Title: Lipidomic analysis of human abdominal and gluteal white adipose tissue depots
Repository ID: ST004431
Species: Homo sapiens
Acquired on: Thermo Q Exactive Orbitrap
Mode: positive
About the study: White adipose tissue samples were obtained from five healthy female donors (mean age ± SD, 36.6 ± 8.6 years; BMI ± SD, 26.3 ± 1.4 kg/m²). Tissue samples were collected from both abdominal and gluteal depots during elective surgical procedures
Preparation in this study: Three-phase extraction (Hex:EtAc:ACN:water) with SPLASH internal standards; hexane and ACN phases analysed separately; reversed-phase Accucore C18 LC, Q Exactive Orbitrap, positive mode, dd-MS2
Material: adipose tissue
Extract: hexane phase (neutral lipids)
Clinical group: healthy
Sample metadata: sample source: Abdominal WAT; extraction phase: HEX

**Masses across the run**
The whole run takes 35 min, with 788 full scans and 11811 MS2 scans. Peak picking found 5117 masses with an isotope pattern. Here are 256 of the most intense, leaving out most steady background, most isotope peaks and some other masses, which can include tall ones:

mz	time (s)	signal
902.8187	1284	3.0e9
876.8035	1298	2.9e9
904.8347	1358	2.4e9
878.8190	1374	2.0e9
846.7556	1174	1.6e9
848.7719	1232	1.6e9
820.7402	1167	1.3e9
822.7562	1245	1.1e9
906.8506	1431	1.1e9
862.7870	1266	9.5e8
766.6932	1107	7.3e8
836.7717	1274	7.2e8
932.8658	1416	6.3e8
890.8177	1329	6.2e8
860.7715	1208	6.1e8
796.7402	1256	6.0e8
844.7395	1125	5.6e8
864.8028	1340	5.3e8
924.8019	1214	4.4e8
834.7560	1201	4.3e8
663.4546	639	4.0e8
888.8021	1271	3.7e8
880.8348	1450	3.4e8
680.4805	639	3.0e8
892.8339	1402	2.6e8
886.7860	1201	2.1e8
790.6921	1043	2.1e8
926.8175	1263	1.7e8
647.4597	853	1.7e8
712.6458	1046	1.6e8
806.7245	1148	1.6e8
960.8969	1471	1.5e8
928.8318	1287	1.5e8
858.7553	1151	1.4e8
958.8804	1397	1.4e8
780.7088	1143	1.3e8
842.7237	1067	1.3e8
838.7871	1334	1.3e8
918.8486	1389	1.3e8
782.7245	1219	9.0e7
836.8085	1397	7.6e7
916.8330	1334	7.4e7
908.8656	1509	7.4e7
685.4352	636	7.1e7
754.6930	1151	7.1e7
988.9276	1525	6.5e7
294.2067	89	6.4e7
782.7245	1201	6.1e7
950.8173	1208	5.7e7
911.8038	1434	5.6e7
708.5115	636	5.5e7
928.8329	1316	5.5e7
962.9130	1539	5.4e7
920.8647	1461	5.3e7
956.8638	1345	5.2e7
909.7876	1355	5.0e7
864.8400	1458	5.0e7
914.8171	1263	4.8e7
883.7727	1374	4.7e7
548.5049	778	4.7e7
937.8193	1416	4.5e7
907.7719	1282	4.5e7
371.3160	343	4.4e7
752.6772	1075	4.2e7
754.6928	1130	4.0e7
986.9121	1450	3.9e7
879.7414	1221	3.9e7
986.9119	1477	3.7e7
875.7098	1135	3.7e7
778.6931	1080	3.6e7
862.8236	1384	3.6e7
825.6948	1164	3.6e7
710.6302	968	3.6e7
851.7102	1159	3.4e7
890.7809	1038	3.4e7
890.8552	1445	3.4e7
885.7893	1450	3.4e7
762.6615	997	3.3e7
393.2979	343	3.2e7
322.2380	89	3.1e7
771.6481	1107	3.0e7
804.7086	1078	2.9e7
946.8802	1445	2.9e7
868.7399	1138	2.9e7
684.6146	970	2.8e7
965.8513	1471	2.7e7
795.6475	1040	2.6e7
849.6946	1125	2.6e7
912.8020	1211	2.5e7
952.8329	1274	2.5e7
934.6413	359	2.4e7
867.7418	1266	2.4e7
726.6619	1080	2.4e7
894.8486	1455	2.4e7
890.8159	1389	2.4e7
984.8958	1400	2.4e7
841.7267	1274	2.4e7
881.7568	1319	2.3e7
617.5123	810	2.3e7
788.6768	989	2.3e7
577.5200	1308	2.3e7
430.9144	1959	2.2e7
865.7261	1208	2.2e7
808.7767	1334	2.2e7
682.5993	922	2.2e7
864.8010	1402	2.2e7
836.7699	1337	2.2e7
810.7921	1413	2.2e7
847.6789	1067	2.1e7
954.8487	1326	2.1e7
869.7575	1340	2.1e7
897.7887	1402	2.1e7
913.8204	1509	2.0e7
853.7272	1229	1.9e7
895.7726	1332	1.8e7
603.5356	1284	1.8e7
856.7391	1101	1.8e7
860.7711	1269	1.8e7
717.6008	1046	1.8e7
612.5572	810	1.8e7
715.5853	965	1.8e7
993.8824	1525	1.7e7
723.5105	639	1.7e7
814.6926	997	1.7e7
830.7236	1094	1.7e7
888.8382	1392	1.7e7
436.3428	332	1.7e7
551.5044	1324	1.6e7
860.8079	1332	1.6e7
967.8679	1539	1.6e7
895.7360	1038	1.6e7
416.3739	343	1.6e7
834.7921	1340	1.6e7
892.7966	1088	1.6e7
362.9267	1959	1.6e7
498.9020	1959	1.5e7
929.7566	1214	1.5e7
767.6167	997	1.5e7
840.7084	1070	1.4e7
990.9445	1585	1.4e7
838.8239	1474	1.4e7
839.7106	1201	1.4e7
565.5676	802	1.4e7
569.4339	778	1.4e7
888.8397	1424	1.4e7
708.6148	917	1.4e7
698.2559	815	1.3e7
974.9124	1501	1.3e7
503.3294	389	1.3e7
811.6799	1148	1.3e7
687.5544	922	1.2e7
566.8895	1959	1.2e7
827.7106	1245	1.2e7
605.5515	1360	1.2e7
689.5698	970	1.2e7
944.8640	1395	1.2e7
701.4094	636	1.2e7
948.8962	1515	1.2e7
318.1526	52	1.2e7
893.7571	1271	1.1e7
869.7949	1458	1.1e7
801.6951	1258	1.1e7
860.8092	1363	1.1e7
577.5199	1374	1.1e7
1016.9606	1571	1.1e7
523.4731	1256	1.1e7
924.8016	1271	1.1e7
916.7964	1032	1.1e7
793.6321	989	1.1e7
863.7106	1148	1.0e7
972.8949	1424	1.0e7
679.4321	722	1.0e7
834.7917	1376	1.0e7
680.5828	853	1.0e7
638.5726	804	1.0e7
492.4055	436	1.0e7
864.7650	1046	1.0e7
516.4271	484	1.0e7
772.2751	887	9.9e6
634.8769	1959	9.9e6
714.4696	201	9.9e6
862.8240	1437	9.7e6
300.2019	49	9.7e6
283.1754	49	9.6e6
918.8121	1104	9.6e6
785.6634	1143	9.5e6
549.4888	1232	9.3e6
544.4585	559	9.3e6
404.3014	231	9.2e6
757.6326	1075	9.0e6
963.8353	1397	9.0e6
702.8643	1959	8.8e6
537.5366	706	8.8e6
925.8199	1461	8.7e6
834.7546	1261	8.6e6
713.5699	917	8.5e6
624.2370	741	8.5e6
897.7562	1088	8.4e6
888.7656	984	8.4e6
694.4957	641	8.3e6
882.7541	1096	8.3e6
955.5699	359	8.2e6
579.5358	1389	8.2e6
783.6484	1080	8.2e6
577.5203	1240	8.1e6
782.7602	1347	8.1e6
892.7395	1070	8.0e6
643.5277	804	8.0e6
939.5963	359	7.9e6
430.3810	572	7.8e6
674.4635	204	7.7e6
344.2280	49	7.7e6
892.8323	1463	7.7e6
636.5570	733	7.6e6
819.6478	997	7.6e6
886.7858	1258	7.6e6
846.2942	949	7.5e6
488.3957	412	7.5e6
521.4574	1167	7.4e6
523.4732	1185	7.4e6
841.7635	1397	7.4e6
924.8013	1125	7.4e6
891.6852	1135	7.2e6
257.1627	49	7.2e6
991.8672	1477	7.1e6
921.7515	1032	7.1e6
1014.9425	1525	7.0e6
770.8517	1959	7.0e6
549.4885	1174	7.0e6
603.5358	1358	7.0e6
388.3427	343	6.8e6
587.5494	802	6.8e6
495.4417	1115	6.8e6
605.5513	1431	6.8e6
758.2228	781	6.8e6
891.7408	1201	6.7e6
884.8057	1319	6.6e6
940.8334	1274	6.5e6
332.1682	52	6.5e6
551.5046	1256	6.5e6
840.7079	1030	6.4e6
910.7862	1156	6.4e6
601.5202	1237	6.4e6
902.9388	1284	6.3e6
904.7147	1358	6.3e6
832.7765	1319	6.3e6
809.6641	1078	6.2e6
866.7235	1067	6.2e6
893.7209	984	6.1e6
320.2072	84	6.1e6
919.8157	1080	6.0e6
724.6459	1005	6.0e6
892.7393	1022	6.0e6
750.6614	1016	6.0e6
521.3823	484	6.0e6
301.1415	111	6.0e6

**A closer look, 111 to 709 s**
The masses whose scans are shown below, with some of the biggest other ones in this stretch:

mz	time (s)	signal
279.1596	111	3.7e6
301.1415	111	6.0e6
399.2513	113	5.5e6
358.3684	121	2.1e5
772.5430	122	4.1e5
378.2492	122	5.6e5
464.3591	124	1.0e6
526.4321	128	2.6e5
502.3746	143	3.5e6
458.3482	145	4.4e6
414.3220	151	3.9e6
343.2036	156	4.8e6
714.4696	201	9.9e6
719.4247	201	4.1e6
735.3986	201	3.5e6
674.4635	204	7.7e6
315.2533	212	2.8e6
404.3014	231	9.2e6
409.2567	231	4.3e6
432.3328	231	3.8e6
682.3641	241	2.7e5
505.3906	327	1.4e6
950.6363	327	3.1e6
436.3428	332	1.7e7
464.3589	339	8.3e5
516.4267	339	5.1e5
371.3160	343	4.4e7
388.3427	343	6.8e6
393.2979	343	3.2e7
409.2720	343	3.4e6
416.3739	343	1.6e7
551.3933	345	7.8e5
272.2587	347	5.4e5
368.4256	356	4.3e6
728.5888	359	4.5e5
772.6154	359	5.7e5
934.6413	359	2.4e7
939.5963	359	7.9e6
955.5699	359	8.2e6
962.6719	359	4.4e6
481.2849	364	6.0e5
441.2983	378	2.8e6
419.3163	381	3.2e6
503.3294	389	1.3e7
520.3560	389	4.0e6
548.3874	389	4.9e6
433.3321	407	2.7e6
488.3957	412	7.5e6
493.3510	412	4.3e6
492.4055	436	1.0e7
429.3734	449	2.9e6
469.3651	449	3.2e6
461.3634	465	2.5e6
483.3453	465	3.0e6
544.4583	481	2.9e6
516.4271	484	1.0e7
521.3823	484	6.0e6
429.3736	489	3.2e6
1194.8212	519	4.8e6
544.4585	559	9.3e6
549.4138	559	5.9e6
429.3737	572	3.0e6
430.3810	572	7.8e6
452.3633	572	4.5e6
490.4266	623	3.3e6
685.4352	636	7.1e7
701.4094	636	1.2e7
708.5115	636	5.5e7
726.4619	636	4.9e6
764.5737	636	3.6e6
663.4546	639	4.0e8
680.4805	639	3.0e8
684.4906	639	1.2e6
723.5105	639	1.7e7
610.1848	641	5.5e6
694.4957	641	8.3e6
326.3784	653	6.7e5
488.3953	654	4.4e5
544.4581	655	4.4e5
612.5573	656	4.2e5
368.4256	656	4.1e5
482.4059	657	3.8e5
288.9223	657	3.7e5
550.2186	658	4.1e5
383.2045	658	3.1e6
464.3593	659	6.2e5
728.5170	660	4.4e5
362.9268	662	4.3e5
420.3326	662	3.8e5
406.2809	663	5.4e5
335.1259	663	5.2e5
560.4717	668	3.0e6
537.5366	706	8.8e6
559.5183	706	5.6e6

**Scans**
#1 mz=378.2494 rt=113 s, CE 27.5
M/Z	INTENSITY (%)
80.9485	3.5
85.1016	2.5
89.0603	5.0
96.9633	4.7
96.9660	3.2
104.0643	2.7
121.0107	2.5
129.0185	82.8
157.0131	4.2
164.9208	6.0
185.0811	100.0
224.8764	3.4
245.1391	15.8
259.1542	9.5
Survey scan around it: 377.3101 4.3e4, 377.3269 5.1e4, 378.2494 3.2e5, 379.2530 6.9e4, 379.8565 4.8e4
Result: [M+NH4]+ of C18H32O7, probably Tributyl citrate, CCCCOC(=O)CC(O)(CC(=O)OCCCC)C(=O)OCCCC. Estimated probability 0.73. Likely class: Carboxylic acids and derivatives.
Candidates for C18H32O7 [M+NH4]+, with the chance of each:
  Tributyl citrate, CCCCOC(=O)CC(O)(CC(=O)OCCCC)C(=O)OCCCC 73%
  tris(2-methylpropyl) 2-hydroxypropane-1,2,3-tricarboxylate, CC(C)COC(=O)CC(O)(CC(=O)OCC(C)C)C(=O)OCC(C)C 5%
  dibutyl 2-(1-butylperoxyethenyl)-2-hydroxybutanedioate, C=C(OOCCCC)C(O)(CC(=O)OCCCC)C(=O)OCCCC 3%
  something else 19%
Peak formulas, by exact mass:
  245.1391 = C12H21O5+ (piece *C(O)(CC(=O)OCCCC)C(=O)OCCCC)
  185.0811 = C9H13O4+
  157.0131 = C6H5O5+
  129.0185 = C5H5O4+
  89.0603 = C4H9O2+

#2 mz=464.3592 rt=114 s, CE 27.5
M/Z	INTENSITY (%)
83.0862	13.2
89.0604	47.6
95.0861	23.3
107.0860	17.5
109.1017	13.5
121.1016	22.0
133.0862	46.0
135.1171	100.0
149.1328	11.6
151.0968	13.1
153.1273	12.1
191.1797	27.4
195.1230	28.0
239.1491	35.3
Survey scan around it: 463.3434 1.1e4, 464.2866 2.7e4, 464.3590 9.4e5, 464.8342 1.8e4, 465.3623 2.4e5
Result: Ion formula probably C24H50NO7+. This spectrum alone may not be enough to confirm it. Estimated probability 0.81.
Candidates for C24H46O7 [M+NH4]+, with the chance of each:
  Tetraethylene glycol di(2-ethylhexanoate), CCCCC(CC)C(=O)OCCOCCOCCOCCOC(=O)C(CC)CCCC 48%
  2-[2-[2-(2-octanoyloxyethoxy)ethoxy]ethoxy]ethyl octanoate, CCCCCCCC(=O)OCCOCCOCCOCCOC(=O)CCCCCCC 3%
  something else 49%
Peak formulas, by exact mass:
  239.1491 = C10H23O6+
  195.1230 = C8H19O5+
  191.1797 = C14H23+
  153.1273 = C10H17O+
  151.0968 = C6H15O4+
  149.1328 = C11H17+
  109.1017 = C8H13+
  107.0860 = C8H11+
  95.0861 = C7H11+
  83.0862 = C6H11+

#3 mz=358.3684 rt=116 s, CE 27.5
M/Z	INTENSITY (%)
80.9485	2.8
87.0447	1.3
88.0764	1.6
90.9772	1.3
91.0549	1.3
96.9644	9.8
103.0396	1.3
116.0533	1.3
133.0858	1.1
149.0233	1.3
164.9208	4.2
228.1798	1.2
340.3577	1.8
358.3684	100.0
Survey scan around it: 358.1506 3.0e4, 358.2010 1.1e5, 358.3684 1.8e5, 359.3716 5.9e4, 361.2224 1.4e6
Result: Composition C22H48NO2+; not identified further. A better scan would help confirm this. The spectrum may be mixed.

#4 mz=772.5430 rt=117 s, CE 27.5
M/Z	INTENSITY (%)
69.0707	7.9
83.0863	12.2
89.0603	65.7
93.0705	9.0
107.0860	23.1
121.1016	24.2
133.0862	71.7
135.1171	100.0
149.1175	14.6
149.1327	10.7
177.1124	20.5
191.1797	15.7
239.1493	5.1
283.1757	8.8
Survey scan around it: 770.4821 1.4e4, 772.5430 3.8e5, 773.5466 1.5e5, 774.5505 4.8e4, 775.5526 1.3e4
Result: Ion formula probably C38H78NO14+. This spectrum alone may not be enough to confirm it. Estimated probability 0.80.
Peak formulas, by exact mass:
  283.1757 = C12H27O7+
  239.1493 = C10H23O6+
  191.1797 = C14H23+
  177.1124 = C8H17O4+
  149.1327 = C11H17+
  149.1175 = C7H17O3+
  133.0862 = C6H13O3+
  107.0860 = C8H11+
  93.0705 = C7H9+
  89.0603 = C4H9O2+
  83.0863 = C6H11+
  69.0707 = C5H9+

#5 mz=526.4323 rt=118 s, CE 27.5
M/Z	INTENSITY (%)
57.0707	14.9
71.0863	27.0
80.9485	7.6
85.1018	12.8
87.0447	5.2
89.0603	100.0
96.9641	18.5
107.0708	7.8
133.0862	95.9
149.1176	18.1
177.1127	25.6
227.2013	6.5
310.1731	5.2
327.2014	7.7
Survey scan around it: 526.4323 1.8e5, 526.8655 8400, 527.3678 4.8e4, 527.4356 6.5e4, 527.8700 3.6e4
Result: Tentatively CCCCCCCCCCCCCOCCOCCOCCOCCOCCOCCOCCO or a related isomer (C27H56O8, [M+NH4]+). Estimated probability 0.68. Likely class: Organooxygen compounds.
Peak formulas, by exact mass:
  227.2013 = C14H27O2+
  149.1176 = C7H17O3+
  107.0708 = C4H11O3+
  87.0447 = C4H7O2+
  85.1018 = C6H13+
  71.0863 = C5H11+
  57.0707 = C4H9+

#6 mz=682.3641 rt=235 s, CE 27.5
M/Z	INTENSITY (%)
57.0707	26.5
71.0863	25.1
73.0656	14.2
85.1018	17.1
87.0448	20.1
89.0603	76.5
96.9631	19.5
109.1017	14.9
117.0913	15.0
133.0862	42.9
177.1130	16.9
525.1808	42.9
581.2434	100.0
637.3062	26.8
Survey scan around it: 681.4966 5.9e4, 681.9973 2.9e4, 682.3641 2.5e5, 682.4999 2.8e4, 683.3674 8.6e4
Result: Fragments with one fitting formula: 133.0862 C6H13O3+, 117.0913 C6H13O2+, 109.1017 C8H13+, 89.0603 C4H9O2+, 87.0448 C4H7O2+, 85.1018 C6H13+, 73.0656 C4H9O+, 71.0863 C5H11+, 57.0707 C4H9+. Possible markers: 133.0862 (polyethylene glycol unit), 89.0603 (polyethylene glycol unit). Ranked ion formulas (unconfirmed): C35H56NO10S+, score 0.14.

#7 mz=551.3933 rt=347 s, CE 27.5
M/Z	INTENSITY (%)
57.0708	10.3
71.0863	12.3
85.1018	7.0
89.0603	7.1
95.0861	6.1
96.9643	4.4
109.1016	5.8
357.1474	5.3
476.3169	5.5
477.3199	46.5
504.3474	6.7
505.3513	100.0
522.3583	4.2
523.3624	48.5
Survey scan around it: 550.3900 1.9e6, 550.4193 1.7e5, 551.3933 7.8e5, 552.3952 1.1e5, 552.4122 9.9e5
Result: Fragments with one fitting formula: 109.1016 C8H13+, 95.0861 C7H11+, 89.0603 C4H9O2+, 85.1018 C6H13+, 71.0863 C5H11+. Ranked ion formulas (unconfirmed): C36H55O2S+, score 0.09.

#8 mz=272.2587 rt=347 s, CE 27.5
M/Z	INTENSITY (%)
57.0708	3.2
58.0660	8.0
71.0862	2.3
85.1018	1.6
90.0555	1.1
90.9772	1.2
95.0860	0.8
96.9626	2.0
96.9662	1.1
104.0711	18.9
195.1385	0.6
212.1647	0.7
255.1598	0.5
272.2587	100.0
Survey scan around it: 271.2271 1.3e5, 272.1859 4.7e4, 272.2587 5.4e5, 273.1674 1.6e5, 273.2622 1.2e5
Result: Tentatively 2-(Dodecyldimethylammonio)acetate, CCCCCCCCCCCC[N+](C)(C)CC(=O)[O-] or a related isomer (C16H33NO2, [M+H]+). Estimated probability 0.70. Likely class: Carboxylic acids and derivatives.
Peak formulas, by exact mass:
  272.2587 = C16H34NO2+ (precursor)
  104.0711 = C4H10NO2+
  95.0860 = C7H11+
  90.0555 = C3H8NO2+
  85.1018 = C6H13+
  71.0862 = C5H11+
  58.0660 = C3H8N+
  57.0708 = C4H9+

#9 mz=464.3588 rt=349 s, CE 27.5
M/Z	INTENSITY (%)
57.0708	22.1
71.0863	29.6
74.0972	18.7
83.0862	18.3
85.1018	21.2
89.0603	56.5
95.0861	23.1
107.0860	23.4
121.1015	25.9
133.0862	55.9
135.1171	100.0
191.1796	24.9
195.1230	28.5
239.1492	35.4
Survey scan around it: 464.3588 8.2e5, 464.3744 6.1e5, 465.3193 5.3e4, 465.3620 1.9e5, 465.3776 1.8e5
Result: Ion formula probably C24H50NO7+. This spectrum alone may not be enough to confirm it. Estimated probability 0.81.
Candidates for C24H46O7 [M+NH4]+, with the chance of each:
  Tetraethylene glycol di(2-ethylhexanoate), CCCCC(CC)C(=O)OCCOCCOCCOCCOC(=O)C(CC)CCCC 48%
  2-[2-[2-(2-octanoyloxyethoxy)ethoxy]ethoxy]ethyl octanoate, CCCCCCCC(=O)OCCOCCOCCOCCOC(=O)CCCCCCC 3%
  something else 49%
Peak formulas, by exact mass:
  239.1492 = C10H23O6+
  195.1230 = C8H19O5+
  191.1796 = C14H23+
  107.0860 = C8H11+
  95.0861 = C7H11+
  85.1018 = C6H13+
  83.0862 = C6H11+
  71.0863 = C5H11+
  57.0708 = C4H9+

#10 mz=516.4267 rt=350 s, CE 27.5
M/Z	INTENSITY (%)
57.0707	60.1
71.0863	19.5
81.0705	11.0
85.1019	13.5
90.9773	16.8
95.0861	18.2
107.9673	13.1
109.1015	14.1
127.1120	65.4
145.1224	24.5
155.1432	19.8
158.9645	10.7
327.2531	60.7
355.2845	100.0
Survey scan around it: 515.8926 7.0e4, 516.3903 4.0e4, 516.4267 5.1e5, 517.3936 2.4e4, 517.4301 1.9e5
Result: Composition C29H58NO6+; not identified further. Estimated probability 1.00. Likely class: Glycerolipids.
Peak formulas, by exact mass:
  155.1432 = C10H19O+
  145.1224 = C8H17O2+
  127.1120 = C8H15O+
  109.1015 = C8H13+
  95.0861 = C7H11+
  85.1019 = C6H13+
  81.0705 = C6H9+
  71.0863 = C5H11+
  57.0707 = C4H9+

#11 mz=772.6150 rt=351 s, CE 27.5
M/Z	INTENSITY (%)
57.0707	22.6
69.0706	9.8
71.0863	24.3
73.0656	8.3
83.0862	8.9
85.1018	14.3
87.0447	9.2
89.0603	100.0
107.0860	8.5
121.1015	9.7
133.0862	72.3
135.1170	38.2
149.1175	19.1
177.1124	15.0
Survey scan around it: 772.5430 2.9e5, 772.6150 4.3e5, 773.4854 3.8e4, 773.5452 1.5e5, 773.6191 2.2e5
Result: Tentatively CCCCCCCCCCCCCCCCCCOCCOCCOCCOCCOCCOCCOCCOCCOCCOCCOCCO or a related isomer (C40H82O12, [M+NH4]+). Estimated probability 0.52.
Candidates for C40H82O12 [M+NH4]+, with the chance of each:
  CCCCCCCCCCCCCCCCCCOCCOCCOCCOCCOCCOCCOCCOCCOCCOCCOCCO 41%
  CCCCCCCCCCCCCCOCC(C)OCC(C)OCC(C)OCC(C)OCCOCCOCCOCCOCCOCCOCCO (in silico) 4%
  something else 55%
Peak formulas, by exact mass:
  177.1124 = C8H17O4+
  149.1175 = C7H17O3+
  133.0862 = C6H13O3+
  107.0860 = C8H11+
  89.0603 = C4H9O2+
  87.0447 = C4H7O2+
  85.1018 = C6H13+
  83.0862 = C6H11+
  73.0656 = C4H9O+
  71.0863 = C5H11+
  69.0706 = C5H9+
  57.0707 = C4H9+

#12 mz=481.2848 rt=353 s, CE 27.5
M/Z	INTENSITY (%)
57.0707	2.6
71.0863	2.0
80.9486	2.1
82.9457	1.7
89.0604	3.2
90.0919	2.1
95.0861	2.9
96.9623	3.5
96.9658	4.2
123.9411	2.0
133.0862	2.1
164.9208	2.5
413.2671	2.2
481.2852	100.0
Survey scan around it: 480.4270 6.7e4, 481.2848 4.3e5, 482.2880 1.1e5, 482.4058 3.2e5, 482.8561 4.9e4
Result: Ion formula probably C28H43NaO3P+. This ion alone may not settle the call.

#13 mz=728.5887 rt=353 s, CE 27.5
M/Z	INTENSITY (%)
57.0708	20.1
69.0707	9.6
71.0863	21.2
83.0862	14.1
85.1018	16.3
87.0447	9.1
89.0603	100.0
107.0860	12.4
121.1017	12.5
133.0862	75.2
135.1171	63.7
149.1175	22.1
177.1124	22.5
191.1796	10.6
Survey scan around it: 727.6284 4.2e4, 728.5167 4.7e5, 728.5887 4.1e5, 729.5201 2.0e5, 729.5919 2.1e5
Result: Tentatively CCCCCCCCCCCCCCCCCCOCCOCCOCCOCCOCCOCCOCCOCCOCCOCCO or a related isomer (C38H78O11, [M+NH4]+). Estimated probability 0.51. Likely class: Organooxygen compounds. The spectrum may be mixed.
Candidates for C38H78O11 [M+NH4]+, with the chance of each:
  CCCCCCCCCCCCCCCCCCOCCOCCOCCOCCOCCOCCOCCOCCOCCOCCO 41%
  CCCCCCCCCCCCCCCOCC(C)OCC(C)OCC(C)OCCOCCOCCOCCOCCOCCOCCO 13%
  something else 46%
Peak formulas, by exact mass:
  191.1796 = C14H23+
  149.1175 = C7H17O3+
  107.0860 = C8H11+
  87.0447 = C4H7O2+
  85.1018 = C6H13+
  83.0862 = C6H11+
  71.0863 = C5H11+
  69.0707 = C5H9+
  57.0708 = C4H9+

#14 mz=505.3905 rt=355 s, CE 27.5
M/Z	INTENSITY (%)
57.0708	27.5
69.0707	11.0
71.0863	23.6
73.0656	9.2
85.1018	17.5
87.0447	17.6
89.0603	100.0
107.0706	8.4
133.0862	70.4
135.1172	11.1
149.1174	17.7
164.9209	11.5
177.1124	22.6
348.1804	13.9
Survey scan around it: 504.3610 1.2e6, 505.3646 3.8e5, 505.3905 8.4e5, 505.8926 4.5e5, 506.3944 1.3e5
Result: Fragments with one fitting formula: 149.1174 C7H17O3+, 133.0862 C6H13O3+, 107.0706 C4H11O3+, 89.0603 C4H9O2+, 87.0447 C4H7O2+, 85.1018 C6H13+, 73.0656 C4H9O+, 71.0863 C5H11+, 69.0707 C5H9+. Possible markers: 133.0862 (polyethylene glycol unit), 89.0603 (polyethylene glycol unit).

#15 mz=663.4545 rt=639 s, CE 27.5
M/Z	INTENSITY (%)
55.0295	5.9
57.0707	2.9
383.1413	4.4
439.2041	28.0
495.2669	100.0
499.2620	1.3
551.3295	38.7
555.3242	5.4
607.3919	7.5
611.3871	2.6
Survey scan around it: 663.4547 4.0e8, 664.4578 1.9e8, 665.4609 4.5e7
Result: [M+H]+, C42H63O4P, CC(C)(C)c1ccc(OP(=O)(Oc2ccc(C(C)(C)C)cc2C(C)(C)C)Oc2ccc(C(C)(C)C)cc2C(C)(C)C)c(C(C)(C)C)c1, Tris(2,4-di-tert-butylphenyl)phosphate [level 2]. (Organic acids and derivatives / Organic phosphoric acids and derivatives).
Peak formulas, by exact mass:
  607.3919 = C38H56O4P+ loss of C4H8
  551.3295 = C34H48O4P+
  495.2669 = C30H40O4P+
  439.2041 = C26H32O4P+
  383.1413 = C22H24O4P+

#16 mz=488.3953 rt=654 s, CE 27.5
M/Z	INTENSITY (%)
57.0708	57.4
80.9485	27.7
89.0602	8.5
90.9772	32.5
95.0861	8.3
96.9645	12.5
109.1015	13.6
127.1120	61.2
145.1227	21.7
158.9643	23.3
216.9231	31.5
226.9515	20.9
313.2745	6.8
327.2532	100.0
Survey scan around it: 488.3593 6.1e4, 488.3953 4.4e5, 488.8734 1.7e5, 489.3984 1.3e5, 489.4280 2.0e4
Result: Composition C27H54NO6+; not identified further.

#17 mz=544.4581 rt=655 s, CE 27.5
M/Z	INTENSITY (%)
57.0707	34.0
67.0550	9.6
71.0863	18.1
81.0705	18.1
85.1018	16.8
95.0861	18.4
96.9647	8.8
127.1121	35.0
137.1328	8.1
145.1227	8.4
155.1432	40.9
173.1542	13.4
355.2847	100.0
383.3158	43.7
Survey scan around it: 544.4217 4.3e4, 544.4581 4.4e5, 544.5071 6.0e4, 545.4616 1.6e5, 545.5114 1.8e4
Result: Composition C31H62NO6+; not identified further. Estimated probability 1.00. Likely class: Glycerolipids.
Peak formulas, by exact mass:
  173.1542 = C10H21O2+
  155.1432 = C10H19O+
  145.1227 = C8H17O2+
  137.1328 = C10H17+
  127.1121 = C8H15O+
  95.0861 = C7H11+
  85.1018 = C6H13+
  81.0705 = C6H9+
  71.0863 = C5H11+
  67.0550 = C5H7+
  57.0707 = C4H9+

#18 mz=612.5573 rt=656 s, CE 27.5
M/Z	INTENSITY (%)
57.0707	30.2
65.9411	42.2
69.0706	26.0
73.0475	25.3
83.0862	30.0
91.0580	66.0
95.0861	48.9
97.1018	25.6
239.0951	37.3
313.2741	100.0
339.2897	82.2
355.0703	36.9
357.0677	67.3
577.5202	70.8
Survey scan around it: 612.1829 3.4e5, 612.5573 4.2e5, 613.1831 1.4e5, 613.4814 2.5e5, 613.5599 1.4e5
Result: Composition C37H74NO5+; not identified further.

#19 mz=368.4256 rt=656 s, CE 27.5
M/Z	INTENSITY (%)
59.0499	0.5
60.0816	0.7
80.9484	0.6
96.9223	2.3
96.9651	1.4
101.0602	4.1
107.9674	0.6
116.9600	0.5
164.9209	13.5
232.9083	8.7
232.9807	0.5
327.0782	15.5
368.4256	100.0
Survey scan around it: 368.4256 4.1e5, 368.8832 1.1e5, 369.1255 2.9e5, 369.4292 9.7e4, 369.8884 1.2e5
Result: Ion formula probably C25H54N+.

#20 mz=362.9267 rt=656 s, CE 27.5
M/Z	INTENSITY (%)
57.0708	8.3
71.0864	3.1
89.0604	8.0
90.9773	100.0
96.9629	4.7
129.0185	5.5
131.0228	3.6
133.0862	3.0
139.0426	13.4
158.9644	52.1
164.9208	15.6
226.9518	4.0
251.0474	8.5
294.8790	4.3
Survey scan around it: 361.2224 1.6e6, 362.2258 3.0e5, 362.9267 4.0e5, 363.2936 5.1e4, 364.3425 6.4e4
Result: Reads as salt cluster ion. Estimated probability 0.94.

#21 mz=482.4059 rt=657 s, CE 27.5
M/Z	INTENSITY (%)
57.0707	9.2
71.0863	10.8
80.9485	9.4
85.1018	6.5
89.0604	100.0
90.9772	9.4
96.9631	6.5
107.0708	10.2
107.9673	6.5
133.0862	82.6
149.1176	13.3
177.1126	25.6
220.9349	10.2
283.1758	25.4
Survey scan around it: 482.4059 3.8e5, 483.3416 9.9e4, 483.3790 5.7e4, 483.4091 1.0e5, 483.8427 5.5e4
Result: Likely formula C25H52O7 ([M+NH4]+, ion C25H56NO7+). Estimated probability 0.86. Likely class: Organooxygen compounds.
Candidates for C25H52O7 [M+NH4]+, with the chance of each:
  CCCCCCCCCCCCCOCCOCCOCCOCCOCCOCCO 15%
  CCCCCCCCCCCC(C)OCCOCCOCCOCCOCCOCCO (in silico) 8%
  something else 77%
Peak formulas, by exact mass:
  283.1758 = C12H27O7+
  149.1176 = C7H17O3+
  107.0708 = C4H11O3+
  85.1018 = C6H13+
  71.0863 = C5H11+
  57.0707 = C4H9+

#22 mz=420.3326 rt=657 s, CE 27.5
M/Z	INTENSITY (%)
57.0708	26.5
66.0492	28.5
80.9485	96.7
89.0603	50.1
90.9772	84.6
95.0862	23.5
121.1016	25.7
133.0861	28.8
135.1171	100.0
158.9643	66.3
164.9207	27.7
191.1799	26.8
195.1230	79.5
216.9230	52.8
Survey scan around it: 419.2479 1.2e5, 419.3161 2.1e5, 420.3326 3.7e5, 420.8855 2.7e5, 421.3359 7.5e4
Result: Ion formula probably C22H46NO6+. Estimated probability 0.62.
Peak formulas, by exact mass:
  195.1230 = C8H19O5+
  191.1799 = C14H23+
  95.0862 = C7H11+
  57.0708 = C4H9+

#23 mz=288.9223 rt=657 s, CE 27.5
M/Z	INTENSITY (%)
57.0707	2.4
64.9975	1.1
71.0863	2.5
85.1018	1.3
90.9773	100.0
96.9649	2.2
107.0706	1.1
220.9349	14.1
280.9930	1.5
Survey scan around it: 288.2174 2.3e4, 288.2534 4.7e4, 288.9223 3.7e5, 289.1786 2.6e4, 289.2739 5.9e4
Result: Reads as inorganic or metal-containing ion. Estimated probability 0.80.

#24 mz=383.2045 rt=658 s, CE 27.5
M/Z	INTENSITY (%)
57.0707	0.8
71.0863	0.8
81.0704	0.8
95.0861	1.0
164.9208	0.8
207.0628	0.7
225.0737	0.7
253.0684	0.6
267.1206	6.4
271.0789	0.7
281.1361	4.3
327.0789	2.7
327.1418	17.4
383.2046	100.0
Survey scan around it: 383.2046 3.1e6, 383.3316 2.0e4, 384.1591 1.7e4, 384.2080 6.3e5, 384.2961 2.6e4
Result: Composition C18H32NaO7+; not identified further.

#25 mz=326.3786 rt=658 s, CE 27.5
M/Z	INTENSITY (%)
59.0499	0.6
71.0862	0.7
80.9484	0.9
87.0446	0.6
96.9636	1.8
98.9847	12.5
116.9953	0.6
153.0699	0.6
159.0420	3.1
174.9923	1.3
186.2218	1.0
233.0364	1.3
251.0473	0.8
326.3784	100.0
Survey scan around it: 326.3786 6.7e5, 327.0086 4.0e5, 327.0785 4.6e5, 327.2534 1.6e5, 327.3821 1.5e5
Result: Ion formula probably C22H48N+.

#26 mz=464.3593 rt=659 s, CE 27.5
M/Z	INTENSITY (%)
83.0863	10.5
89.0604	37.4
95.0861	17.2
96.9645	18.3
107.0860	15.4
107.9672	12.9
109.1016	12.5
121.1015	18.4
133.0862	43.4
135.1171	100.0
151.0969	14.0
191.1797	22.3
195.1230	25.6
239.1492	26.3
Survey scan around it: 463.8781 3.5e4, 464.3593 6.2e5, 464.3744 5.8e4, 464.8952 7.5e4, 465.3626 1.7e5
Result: Ion formula probably C24H50NO7+. This spectrum alone may not be enough to confirm it. Estimated probability 0.81.
Candidates for C24H46O7 [M+NH4]+, with the chance of each:
  Tetraethylene glycol di(2-ethylhexanoate), CCCCC(CC)C(=O)OCCOCCOCCOCCOC(=O)C(CC)CCCC 48%
  2-[2-[2-(2-octanoyloxyethoxy)ethoxy]ethoxy]ethyl octanoate, CCCCCCCC(=O)OCCOCCOCCOCCOC(=O)CCCCCCC 3%
  something else 49%
Peak formulas, by exact mass:
  239.1492 = C10H23O6+
  195.1230 = C8H19O5+
  191.1797 = C14H23+
  151.0969 = C6H15O4+
  109.1016 = C8H13+
  107.0860 = C8H11+
  95.0861 = C7H11+
  83.0863 = C6H11+

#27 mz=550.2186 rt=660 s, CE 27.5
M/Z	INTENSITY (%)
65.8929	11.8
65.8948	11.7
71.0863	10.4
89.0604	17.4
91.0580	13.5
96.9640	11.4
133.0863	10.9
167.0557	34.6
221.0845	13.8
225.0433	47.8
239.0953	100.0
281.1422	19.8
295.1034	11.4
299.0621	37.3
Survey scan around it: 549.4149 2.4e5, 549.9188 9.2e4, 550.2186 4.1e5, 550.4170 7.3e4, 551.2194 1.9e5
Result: Fragments with one fitting formula: 133.0863 C6H13O3+, 89.0604 C4H9O2+, 71.0863 C5H11+. Possible markers: 89.0604 (polyethylene glycol unit).

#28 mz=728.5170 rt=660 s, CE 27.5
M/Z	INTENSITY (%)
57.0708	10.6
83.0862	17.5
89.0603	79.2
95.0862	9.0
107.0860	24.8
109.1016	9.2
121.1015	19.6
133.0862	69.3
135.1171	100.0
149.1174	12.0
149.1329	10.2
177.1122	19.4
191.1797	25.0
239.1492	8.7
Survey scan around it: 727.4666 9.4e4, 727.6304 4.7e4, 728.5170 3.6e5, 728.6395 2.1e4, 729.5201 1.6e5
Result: Ion formula probably C36H74NO13+. This spectrum alone may not be enough to confirm it. Estimated probability 0.81.
Candidates for C36H70O13 [M+NH4]+, with the chance of each:
  CCCCCCCCCC(=O)OCCOCCOCCOCCOCCOCCOCCOCCOCCOCCOC(=O)CCCCC 12%
  CCCCC(CC)C(=O)OCCOCCOCCOCCOCCOCCOCCOCCOCCOCCOC(=O)C(CC)CCCC 8%
  CCCCCCCC(=O)OCCOCCOCCOCCOCCOCCOCCOCCOCCOCCOC(=O)C(CC)CCCC 4%
  something else 76%
Peak formulas, by exact mass:
  239.1492 = C10H23O6+
  191.1797 = C14H23+
  177.1122 = C8H17O4+
  149.1329 = C11H17+
  149.1174 = C7H17O3+
  133.0862 = C6H13O3+
  109.1016 = C8H13+
  107.0860 = C8H11+
  95.0862 = C7H11+
  89.0603 = C4H9O2+
  83.0862 = C6H11+
  57.0708 = C4H9+

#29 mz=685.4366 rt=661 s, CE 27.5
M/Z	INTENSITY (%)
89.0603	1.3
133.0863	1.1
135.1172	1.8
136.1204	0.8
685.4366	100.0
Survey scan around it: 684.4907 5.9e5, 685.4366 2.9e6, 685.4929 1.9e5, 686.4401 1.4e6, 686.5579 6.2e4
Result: This mass peaks at the same time as that of scan 15, and together they fit one molecule, C42H63O4P, as [M+H]+ there and [M+Na]+ here. The ion is then C42H63NaO4P+.

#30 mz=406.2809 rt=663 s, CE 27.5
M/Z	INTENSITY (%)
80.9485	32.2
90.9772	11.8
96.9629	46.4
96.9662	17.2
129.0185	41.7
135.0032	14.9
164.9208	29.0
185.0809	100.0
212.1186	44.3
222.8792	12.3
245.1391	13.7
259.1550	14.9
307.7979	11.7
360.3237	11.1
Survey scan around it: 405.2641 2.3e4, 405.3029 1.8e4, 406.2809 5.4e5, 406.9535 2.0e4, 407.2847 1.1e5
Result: Likely formula C20H36O7 ([M+NH4]+, ion C20H40NO7+).

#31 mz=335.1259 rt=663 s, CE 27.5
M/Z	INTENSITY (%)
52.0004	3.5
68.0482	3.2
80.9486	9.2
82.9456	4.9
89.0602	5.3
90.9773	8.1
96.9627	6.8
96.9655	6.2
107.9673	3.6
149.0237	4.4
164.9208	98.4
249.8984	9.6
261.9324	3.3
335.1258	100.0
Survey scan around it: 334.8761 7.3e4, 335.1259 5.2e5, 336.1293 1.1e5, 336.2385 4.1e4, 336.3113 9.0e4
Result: Composition C19H20NaO4+; not identified further. This ion alone may not settle the call.

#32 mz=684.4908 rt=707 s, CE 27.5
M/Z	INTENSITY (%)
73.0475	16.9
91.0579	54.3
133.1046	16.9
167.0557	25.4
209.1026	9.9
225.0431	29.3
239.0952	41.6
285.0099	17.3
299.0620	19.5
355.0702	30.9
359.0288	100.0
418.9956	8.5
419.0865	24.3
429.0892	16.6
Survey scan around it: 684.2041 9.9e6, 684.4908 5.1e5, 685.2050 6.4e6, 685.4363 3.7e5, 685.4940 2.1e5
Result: Ion formula probably C34H70NO12+. A better scan would help confirm this. The spectrum may be mixed.

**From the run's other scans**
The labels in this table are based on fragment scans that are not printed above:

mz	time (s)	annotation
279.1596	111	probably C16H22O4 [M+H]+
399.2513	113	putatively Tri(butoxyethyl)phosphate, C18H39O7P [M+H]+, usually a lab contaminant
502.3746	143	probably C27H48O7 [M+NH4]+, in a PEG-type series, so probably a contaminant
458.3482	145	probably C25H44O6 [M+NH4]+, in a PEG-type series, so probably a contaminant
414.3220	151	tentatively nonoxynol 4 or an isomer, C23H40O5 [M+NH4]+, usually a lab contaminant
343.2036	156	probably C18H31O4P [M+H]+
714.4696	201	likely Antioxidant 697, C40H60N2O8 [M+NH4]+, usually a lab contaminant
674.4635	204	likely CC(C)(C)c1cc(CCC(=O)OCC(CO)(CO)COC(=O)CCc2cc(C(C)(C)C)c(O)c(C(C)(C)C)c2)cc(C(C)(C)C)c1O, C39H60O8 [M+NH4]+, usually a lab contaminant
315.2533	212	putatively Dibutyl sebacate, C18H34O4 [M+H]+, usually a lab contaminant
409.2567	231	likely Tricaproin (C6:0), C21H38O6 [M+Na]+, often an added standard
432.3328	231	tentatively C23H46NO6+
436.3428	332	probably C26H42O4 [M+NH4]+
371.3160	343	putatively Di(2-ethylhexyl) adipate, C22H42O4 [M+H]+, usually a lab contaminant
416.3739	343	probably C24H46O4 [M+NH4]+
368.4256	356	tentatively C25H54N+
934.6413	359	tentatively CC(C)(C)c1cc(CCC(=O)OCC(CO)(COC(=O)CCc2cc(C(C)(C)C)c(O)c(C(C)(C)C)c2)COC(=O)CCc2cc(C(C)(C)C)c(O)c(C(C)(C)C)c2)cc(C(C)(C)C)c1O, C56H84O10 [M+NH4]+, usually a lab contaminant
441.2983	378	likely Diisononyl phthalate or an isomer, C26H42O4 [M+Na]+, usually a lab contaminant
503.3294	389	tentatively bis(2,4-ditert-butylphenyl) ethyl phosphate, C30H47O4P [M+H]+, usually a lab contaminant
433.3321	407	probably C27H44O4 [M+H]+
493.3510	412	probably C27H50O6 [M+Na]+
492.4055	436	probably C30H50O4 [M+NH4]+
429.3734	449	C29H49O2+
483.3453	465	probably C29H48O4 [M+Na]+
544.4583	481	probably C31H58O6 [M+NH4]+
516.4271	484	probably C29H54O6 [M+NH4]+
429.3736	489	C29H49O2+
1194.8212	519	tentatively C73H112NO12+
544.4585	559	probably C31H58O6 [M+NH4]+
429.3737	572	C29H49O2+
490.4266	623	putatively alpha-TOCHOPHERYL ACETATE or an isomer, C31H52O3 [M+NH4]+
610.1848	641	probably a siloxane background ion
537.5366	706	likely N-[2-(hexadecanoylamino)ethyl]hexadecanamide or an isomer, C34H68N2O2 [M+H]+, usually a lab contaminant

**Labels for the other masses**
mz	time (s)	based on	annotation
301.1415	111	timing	probably [M+Na]+ of the molecule that gives 279.1596 (C16H22O4)
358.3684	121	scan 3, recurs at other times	probably C22H48NO2+ (the spectrum may be mixed) (perhaps background, or a peak's tail)
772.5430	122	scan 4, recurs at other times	tentatively C38H78NO14+ (perhaps background, or a peak's tail)
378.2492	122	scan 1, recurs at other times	likely Tributyl citrate, C18H32O7 [M+NH4]+, usually a lab contaminant (perhaps background, or a peak's tail)
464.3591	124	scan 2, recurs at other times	tentatively C24H50NO7+ (perhaps background, or a peak's tail)
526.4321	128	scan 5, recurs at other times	tentatively CCCCCCCCCCCCCOCCOCCOCCOCCOCCOCCOCCO or an isomer, C27H56O8 [M+NH4]+, usually a lab contaminant (perhaps background, or a peak's tail)
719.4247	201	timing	probably [M+Na]+ of the molecule that gives 714.4696 (likely Antioxidant 697), usually a lab contaminant
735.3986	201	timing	probably [M+K]+ of the molecule that gives 714.4696 (likely Antioxidant 697), usually a lab contaminant
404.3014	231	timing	probably [M+NH4]+ of the molecule that gives 409.2567 (likely Tricaproin (C6:0)), often an added standard
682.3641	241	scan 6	no label
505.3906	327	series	likely a PEG-type polymer or detergent, in a series with steps of C2H4O
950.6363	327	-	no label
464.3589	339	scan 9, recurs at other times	tentatively C24H50NO7+ (perhaps background, or a peak's tail)
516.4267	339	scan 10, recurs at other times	C29H58NO6+ (perhaps background, or a peak's tail)
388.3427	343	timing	probably [M+NH4]+ of the molecule that gives 371.3160 (putatively Di(2-ethylhexyl) adipate), usually a lab contaminant
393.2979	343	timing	probably [M+Na]+ of the molecule that gives 371.3160 (putatively Di(2-ethylhexyl) adipate), usually a lab contaminant
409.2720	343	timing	probably [M+K]+ of the molecule that gives 371.3160 (putatively Di(2-ethylhexyl) adipate), usually a lab contaminant
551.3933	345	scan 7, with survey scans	probably an isotope peak of 550.3900
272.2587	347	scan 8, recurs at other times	tentatively 2-(Dodecyldimethylammonio)acetate or an isomer, C16H33NO2 [M+H]+, usually a lab contaminant (perhaps background, or a peak's tail)
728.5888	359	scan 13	tentatively CCCCCCCCCCCCCCCCCCOCCOCCOCCOCCOCCOCCOCCOCCOCCOCCO or an isomer, C38H78O11 [M+NH4]+ (the spectrum may be mixed), usually a lab contaminant
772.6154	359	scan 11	tentatively CCCCCCCCCCCCCCCCCCOCCOCCOCCOCCOCCOCCOCCOCCOCCOCCOCCO or an isomer, C40H82O12 [M+NH4]+, usually a lab contaminant
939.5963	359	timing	probably [M+Na]+ of the molecule that gives 934.6413 (C56H84O10), usually a lab contaminant
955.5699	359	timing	probably [M+K]+ of the molecule that gives 934.6413 (C56H84O10), usually a lab contaminant
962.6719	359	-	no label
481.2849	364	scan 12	tentatively C28H43NaO3P+
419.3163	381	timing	probably [M+H]+ of the molecule that gives 441.2983 (likely Diisononyl phthalate or an isomer), usually a lab contaminant
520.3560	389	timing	probably [M+NH4]+ of the molecule that gives 503.3294 (tentatively bis(2,4-ditert-butylphenyl) ethyl phosphate), usually a lab contaminant
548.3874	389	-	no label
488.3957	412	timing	probably [M+NH4]+ of the molecule that gives 493.3510 (C27H50O6)
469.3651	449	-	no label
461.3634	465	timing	probably [M+H]+ of the molecule that gives 483.3453 (C29H48O4)
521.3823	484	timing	probably [M+Na]+ of the molecule that gives 516.4271 (C29H54O6)
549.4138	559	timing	probably [M+Na]+ of the molecule that gives 544.4585 (C31H58O6)
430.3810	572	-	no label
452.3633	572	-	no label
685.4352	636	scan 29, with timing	probably [M+Na]+ of the molecule that gives 663.4546 (putatively Tris(2,4-di-tert-butylphenyl)phosphate), usually a lab contaminant
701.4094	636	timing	probably [M+K]+ of the molecule that gives 663.4546 (putatively Tris(2,4-di-tert-butylphenyl)phosphate), usually a lab contaminant
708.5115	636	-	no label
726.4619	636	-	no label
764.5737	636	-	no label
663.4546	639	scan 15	putatively Tris(2,4-di-tert-butylphenyl)phosphate, C42H63O4P [M+H]+, usually a lab contaminant
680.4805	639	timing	probably [M+NH4]+ of the molecule that gives 663.4546 (putatively Tris(2,4-di-tert-butylphenyl)phosphate), usually a lab contaminant
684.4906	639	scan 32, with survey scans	probably an isotope peak of 680.4805, and not the ion that its scan alone suggests
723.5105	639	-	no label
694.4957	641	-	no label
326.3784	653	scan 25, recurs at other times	tentatively C22H48N+ (perhaps background, or a peak's tail)
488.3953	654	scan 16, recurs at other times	probably C27H54NO6+ (perhaps background, or a peak's tail)
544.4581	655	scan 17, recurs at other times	C31H62NO6+ (perhaps background, or a peak's tail)
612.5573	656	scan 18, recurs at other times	probably C37H74NO5+ (perhaps background, or a peak's tail)
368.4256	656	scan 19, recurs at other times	tentatively C25H54N+ (perhaps background, or a peak's tail)
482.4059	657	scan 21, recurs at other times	probably C25H52O7 [M+NH4]+ (perhaps background, or a peak's tail)
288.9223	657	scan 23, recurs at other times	probably an inorganic or metal-containing ion (perhaps background, or a peak's tail)
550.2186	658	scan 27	no label
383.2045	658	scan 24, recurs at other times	probably C18H32NaO7+ (perhaps background, or a peak's tail)
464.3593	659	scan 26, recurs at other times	tentatively C24H50NO7+ (perhaps background, or a peak's tail)
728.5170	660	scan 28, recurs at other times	tentatively C36H74NO13+ (perhaps background, or a peak's tail)
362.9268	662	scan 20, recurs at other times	probably a salt cluster ion (perhaps background, or a peak's tail)
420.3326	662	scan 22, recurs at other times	tentatively C22H46NO6+ (perhaps background, or a peak's tail)
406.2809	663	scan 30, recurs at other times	probably C20H36O7 [M+NH4]+ (perhaps background, or a peak's tail)
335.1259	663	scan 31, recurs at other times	probably C19H20NaO4+ (perhaps background, or a peak's tail)
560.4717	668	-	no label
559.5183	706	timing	probably [M+Na]+ of the molecule that gives 537.5366 (likely N-[2-(hexadecanoylamino)ethyl]hexadecanamide or an isomer), usually a lab contaminant

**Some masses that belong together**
- At 111 s, 2 masses probably come from one molecule, C16H22O4: 279.1596 [M+H]+ and 301.1415 [M+Na]+.
- At 201 s, 3 masses probably come from one molecule, likely Antioxidant 697 (C40H60N2O8), usually a lab contaminant: 714.4696 [M+NH4]+, 719.4247 [M+Na]+ and 735.3986 [M+K]+.
- At 231 s, 2 masses probably come from one molecule, likely Tricaproin (C6:0) (C21H38O6), often an added standard: 409.2567 [M+Na]+ and 404.3014 [M+NH4]+.
- At 343 s, 4 masses probably come from one molecule, putatively Di(2-ethylhexyl) adipate (C22H42O4), usually a lab contaminant: 371.3160 [M+H]+, 393.2979 [M+Na]+, 388.3427 [M+NH4]+ and 409.2720 [M+K]+.
- At 359 s, 3 masses probably come from one molecule, tentatively CC(C)(C)c1cc(CCC(=O)OCC(CO)(COC(=O)CCc2cc(C(C)(C)C)c(O)c(C(C)(C)C)c2)COC(=O)CCc2cc(C(C)(C)C)c(O)c(C(C)(C)C)c2)cc(C(C)(C)C)c1O (C56H84O10), usually a lab contaminant: 934.6413 [M+NH4]+, 939.5963 [M+Na]+ and 955.5699 [M+K]+.
- At 378 s, 2 masses probably come from one molecule, likely Diisononyl phthalate or an isomer (C26H42O4), usually a lab contaminant: 441.2983 [M+Na]+ and 419.3163 [M+H]+.
- At 389 s, 2 masses probably come from one molecule, tentatively bis(2,4-ditert-butylphenyl) ethyl phosphate (C30H47O4P), usually a lab contaminant: 503.3294 [M+H]+ and 520.3560 [M+NH4]+.
- At 412 s, 2 masses probably come from one molecule, C27H50O6: 493.3510 [M+Na]+ and 488.3957 [M+NH4]+.
- At 465 s, 2 masses probably come from one molecule, C29H48O4: 483.3453 [M+Na]+ and 461.3634 [M+H]+.
- At 484 s, 2 masses probably come from one molecule, C29H54O6: 516.4271 [M+NH4]+ and 521.3823 [M+Na]+.
- At 559 s, 2 masses probably come from one molecule, C31H58O6: 544.4585 [M+NH4]+ and 549.4138 [M+Na]+.
- At 639 s, 4 masses probably come from one molecule, putatively Tris(2,4-di-tert-butylphenyl)phosphate (C42H63O4P), usually a lab contaminant: 663.4546 [M+H]+, 685.4352 [M+Na]+, 680.4805 [M+NH4]+ and 701.4094 [M+K]+.
- At 706 s, 2 masses probably come from one molecule, likely N-[2-(hexadecanoylamino)ethyl]hexadecanamide or an isomer (C34H68N2O2), usually a lab contaminant: 537.5366 [M+H]+ and 559.5183 [M+Na]+.